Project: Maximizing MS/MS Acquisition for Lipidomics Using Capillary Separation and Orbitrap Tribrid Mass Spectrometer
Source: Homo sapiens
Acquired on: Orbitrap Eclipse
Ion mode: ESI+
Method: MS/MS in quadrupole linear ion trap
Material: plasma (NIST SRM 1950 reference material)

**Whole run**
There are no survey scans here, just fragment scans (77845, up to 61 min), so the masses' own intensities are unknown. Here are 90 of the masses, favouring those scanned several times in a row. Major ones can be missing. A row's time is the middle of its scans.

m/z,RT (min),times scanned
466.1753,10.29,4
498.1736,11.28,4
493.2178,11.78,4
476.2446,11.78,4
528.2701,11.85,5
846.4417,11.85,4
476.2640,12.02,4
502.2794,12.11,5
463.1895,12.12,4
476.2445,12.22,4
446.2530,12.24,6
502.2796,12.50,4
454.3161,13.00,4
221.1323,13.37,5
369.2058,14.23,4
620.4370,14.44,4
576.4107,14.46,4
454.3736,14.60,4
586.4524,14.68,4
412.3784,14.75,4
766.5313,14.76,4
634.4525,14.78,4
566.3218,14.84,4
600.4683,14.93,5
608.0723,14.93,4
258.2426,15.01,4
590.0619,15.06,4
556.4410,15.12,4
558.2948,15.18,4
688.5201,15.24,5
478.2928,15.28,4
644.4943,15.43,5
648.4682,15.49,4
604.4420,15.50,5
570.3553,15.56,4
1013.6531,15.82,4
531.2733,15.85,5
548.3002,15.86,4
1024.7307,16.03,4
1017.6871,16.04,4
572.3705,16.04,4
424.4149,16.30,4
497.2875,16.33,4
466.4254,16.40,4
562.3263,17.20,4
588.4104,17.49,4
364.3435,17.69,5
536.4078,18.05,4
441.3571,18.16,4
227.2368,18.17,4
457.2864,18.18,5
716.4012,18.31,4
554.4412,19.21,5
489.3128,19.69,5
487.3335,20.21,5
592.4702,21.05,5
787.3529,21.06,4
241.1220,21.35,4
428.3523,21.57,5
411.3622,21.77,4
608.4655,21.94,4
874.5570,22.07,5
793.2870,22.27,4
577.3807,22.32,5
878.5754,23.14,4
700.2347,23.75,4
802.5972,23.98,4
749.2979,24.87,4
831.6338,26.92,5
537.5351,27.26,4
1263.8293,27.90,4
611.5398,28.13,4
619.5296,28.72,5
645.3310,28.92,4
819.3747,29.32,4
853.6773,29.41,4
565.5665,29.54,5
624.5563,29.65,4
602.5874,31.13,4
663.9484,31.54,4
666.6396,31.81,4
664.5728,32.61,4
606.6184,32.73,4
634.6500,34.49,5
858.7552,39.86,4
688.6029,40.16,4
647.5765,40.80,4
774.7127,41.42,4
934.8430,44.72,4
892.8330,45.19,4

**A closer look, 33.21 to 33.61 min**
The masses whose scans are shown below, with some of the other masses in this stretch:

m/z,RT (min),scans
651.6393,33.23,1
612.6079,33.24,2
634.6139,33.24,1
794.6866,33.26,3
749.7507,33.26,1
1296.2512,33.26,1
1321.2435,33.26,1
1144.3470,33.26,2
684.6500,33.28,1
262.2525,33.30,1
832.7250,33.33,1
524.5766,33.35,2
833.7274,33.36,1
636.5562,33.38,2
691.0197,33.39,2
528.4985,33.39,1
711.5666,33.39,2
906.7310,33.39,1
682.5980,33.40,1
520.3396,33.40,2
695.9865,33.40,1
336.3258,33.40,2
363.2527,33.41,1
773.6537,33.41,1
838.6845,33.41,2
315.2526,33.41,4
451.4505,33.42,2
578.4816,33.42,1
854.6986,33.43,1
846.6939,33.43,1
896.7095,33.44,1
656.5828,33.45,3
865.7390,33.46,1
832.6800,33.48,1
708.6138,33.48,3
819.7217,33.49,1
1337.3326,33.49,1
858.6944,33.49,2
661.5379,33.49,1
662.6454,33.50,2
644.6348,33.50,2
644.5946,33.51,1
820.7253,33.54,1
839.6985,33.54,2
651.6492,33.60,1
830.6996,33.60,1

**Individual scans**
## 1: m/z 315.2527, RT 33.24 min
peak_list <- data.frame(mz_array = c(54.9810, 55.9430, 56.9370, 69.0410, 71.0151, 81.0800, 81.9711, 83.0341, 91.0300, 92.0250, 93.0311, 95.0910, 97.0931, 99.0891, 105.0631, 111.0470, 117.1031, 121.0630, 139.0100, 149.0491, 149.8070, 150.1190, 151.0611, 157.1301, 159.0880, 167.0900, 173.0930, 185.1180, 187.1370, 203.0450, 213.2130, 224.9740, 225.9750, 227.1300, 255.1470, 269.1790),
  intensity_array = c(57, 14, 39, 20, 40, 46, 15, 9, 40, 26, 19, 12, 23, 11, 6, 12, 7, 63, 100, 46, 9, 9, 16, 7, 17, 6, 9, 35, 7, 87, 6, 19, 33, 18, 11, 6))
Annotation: The ion is C18H35O4+. This scan alone may not settle the call. Some main peaks are unassigned, so the spectrum may be mixed.

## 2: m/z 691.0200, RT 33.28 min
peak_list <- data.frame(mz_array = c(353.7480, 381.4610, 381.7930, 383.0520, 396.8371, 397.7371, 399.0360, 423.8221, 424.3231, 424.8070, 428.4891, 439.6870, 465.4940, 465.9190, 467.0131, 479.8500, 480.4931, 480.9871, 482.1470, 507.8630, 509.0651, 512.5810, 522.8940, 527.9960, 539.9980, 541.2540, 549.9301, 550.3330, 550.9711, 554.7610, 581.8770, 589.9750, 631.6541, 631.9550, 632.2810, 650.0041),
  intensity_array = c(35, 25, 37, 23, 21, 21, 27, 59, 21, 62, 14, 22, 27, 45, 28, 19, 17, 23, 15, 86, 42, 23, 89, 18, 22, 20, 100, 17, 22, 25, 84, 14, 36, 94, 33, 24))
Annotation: Reads as inorganic or metal-containing ion.

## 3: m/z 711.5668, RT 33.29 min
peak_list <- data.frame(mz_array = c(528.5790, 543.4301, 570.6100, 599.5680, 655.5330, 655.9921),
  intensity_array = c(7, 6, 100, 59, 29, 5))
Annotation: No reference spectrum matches. Ranked ion formulas (unconfirmed): C42H80O6P+, score 0.09.

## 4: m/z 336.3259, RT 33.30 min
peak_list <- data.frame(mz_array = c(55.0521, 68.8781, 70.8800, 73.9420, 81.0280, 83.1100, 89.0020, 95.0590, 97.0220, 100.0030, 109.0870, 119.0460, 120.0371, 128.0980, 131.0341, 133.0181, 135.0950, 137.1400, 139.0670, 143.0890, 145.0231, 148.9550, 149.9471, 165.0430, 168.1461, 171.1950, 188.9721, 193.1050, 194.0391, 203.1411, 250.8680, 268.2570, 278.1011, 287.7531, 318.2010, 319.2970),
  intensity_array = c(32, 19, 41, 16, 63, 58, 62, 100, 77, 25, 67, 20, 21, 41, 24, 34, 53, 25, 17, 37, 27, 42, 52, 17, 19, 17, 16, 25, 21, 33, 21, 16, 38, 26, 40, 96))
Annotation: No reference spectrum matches. No formula scored well.

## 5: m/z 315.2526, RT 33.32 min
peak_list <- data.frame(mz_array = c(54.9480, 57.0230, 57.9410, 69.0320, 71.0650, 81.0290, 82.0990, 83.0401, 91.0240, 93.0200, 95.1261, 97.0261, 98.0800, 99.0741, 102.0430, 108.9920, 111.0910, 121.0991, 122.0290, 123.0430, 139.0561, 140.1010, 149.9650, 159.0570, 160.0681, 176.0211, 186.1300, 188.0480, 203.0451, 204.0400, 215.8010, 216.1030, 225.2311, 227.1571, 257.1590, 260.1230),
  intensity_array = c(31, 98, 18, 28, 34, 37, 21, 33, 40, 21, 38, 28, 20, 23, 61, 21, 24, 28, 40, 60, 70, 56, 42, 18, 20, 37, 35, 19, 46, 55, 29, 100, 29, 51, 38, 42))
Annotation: The ion is C18H35O4+. This scan alone may not settle the call. Some main peaks are unassigned, so the spectrum may be mixed.

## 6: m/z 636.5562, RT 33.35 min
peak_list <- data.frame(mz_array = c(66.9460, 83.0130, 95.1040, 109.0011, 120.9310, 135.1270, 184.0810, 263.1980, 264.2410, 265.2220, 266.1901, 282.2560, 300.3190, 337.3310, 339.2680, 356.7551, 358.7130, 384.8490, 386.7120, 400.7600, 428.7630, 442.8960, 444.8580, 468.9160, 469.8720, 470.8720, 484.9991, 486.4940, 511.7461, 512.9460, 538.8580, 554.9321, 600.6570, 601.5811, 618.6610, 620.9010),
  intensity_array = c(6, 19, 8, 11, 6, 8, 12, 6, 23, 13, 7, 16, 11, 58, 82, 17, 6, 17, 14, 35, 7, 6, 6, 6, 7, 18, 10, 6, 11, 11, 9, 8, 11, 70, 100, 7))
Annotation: Best ion formula, uncertain: C39H74NO5+. This scan alone may not settle the call. Some main peaks are unassigned, so the spectrum may be mixed.

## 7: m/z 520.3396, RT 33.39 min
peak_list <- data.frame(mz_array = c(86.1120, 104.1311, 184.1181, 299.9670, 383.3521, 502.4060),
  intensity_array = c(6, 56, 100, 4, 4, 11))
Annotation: The ion is C26H51NO7P+. This scan alone may not settle the call. Some main peaks are unassigned, so the spectrum may be mixed.

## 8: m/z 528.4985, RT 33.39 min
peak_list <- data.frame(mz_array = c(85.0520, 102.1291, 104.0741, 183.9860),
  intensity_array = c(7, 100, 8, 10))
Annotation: Best ion formula, uncertain: C32H66NO4+. This scan alone may not settle the call.

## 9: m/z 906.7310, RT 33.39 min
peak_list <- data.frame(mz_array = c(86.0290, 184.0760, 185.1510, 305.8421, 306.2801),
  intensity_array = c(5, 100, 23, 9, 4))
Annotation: Ion C54H101NO7P+, likely [M+H]+ of C54H100NO7P; structure open.
Assigned peaks:
- m/z 184.0760 C12H10NO+

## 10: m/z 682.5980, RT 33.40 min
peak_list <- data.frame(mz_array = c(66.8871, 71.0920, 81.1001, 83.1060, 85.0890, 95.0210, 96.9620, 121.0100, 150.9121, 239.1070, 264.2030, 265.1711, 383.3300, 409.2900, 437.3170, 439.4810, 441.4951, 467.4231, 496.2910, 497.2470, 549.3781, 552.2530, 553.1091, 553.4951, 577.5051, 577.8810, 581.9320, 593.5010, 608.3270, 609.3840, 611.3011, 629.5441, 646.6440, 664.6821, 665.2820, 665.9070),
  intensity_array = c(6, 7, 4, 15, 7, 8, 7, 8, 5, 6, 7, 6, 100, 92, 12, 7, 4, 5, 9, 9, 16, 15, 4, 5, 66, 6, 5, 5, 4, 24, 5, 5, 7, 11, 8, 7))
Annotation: The ion is C41H80NO6+. This scan alone may not settle the call. Some main peaks are unassigned, so the spectrum may be mixed.

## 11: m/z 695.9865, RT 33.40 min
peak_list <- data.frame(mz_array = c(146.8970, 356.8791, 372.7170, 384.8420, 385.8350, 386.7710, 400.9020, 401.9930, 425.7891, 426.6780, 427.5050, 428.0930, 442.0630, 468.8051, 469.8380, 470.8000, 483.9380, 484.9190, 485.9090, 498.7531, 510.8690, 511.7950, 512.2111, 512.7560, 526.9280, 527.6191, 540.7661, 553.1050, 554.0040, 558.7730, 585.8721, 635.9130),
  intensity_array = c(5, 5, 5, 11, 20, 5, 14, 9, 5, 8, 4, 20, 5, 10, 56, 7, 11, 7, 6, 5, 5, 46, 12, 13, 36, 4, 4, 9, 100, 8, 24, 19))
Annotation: Reads as inorganic or metal-containing ion.

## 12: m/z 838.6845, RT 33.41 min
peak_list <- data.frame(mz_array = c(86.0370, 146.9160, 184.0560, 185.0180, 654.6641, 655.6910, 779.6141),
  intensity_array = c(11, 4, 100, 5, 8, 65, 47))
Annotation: Best ion formula, uncertain: C47H95N2NaO6P+. What was isolated is the M+1 isotope of that ion.

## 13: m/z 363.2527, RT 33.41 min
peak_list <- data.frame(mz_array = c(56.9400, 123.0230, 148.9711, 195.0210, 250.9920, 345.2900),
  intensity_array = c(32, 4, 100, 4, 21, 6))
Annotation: Best ion formula, uncertain: C22H35O4+. This scan alone may not settle the call. Some main peaks are unassigned, so the spectrum may be mixed.

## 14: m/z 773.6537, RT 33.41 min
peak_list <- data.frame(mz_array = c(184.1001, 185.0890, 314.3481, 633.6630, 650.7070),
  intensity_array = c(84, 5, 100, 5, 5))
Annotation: Best ion formula, uncertain: C44H90N2O6P+. This scan alone may not settle the call. Some main peaks are unassigned, so the spectrum may be mixed.

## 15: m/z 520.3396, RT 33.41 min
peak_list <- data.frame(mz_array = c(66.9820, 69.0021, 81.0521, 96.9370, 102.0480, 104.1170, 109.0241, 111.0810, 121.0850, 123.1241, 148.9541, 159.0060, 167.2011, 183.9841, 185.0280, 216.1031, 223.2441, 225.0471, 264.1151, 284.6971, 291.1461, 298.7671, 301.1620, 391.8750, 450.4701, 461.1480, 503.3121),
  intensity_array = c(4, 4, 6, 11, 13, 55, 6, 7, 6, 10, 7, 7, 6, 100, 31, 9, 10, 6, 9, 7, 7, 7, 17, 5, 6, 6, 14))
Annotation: The ion is C26H51NO7P+. This scan alone may not settle the call. Some main peaks are unassigned, so the spectrum may be mixed.

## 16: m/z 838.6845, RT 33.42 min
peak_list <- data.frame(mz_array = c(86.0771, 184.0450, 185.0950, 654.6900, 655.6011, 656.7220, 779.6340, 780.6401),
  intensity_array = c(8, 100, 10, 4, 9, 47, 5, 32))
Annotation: Best ion formula, uncertain: C47H95N2NaO6P+. What was isolated is the M+1 isotope of that ion.

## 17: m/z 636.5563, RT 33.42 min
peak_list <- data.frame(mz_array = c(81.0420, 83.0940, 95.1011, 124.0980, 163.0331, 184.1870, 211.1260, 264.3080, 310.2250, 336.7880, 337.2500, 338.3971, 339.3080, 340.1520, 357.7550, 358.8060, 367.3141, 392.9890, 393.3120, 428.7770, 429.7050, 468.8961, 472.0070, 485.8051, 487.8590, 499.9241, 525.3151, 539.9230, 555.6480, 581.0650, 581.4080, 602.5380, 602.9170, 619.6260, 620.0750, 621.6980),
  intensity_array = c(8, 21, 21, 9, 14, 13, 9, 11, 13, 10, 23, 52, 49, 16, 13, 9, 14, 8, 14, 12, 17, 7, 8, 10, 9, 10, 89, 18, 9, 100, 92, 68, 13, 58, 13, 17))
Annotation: Best ion formula, uncertain: C39H74NO5+. Some main peaks are unassigned, so the spectrum may be mixed.

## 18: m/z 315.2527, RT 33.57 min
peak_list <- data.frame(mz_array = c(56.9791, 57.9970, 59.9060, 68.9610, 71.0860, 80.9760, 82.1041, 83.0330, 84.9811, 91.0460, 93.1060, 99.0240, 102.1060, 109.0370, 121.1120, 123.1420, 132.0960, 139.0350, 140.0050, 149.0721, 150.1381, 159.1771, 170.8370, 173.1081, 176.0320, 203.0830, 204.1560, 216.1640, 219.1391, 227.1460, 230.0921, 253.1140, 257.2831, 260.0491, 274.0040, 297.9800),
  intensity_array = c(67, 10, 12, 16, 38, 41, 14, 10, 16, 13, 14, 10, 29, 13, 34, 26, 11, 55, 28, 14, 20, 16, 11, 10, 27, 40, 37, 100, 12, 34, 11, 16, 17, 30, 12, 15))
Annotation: The ion is C18H35O4+. This scan alone may not settle the call. Some main peaks are unassigned, so the spectrum may be mixed.

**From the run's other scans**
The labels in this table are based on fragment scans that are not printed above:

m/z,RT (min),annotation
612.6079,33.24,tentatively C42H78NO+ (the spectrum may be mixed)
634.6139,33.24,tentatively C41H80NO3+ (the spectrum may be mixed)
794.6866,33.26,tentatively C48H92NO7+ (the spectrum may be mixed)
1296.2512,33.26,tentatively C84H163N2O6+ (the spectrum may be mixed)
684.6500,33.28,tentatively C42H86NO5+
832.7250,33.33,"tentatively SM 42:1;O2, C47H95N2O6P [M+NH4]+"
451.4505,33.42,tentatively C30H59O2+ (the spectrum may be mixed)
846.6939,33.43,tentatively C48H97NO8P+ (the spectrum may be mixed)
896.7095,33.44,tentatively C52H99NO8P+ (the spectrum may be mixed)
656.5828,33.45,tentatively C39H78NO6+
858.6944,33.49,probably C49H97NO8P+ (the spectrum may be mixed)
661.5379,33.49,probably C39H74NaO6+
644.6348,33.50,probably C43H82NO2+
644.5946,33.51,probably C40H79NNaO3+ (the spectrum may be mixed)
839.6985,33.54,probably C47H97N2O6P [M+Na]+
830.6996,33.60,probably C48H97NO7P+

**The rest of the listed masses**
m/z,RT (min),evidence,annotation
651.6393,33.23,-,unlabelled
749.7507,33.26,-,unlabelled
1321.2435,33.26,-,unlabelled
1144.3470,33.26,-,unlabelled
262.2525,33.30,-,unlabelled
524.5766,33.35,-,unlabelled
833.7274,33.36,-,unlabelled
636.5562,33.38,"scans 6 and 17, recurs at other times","tentatively C39H74NO5+ (the spectrum may be mixed) (perhaps background, or a peak's tail)"
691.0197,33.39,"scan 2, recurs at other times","probably an inorganic or metal-containing ion (perhaps background, or a peak's tail)"
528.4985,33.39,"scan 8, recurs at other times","tentatively C32H66NO4+ (perhaps background, or a peak's tail)"
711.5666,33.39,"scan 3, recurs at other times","unlabelled (perhaps background, or a peak's tail)"
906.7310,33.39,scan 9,probably C54H100NO7P [M+H]+
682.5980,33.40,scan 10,probably C41H80NO6+ (the spectrum may be mixed)
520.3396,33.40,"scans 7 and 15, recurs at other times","probably C26H51NO7P+ (the spectrum may be mixed) (perhaps background, or a peak's tail)"
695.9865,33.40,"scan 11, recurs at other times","probably an inorganic or metal-containing ion (perhaps background, or a peak's tail)"
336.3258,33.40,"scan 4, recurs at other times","unlabelled (perhaps background, or a peak's tail)"
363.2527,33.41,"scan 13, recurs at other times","tentatively C22H35O4+ (the spectrum may be mixed) (perhaps background, or a peak's tail)"
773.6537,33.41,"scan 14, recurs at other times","tentatively C44H90N2O6P+ (the spectrum may be mixed) (perhaps background, or a peak's tail)"
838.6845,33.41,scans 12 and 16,perhaps an isotope peak of C47H95N2NaO6P+
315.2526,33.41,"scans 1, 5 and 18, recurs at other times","probably C18H35O4+ (the spectrum may be mixed) (perhaps background, or a peak's tail)"
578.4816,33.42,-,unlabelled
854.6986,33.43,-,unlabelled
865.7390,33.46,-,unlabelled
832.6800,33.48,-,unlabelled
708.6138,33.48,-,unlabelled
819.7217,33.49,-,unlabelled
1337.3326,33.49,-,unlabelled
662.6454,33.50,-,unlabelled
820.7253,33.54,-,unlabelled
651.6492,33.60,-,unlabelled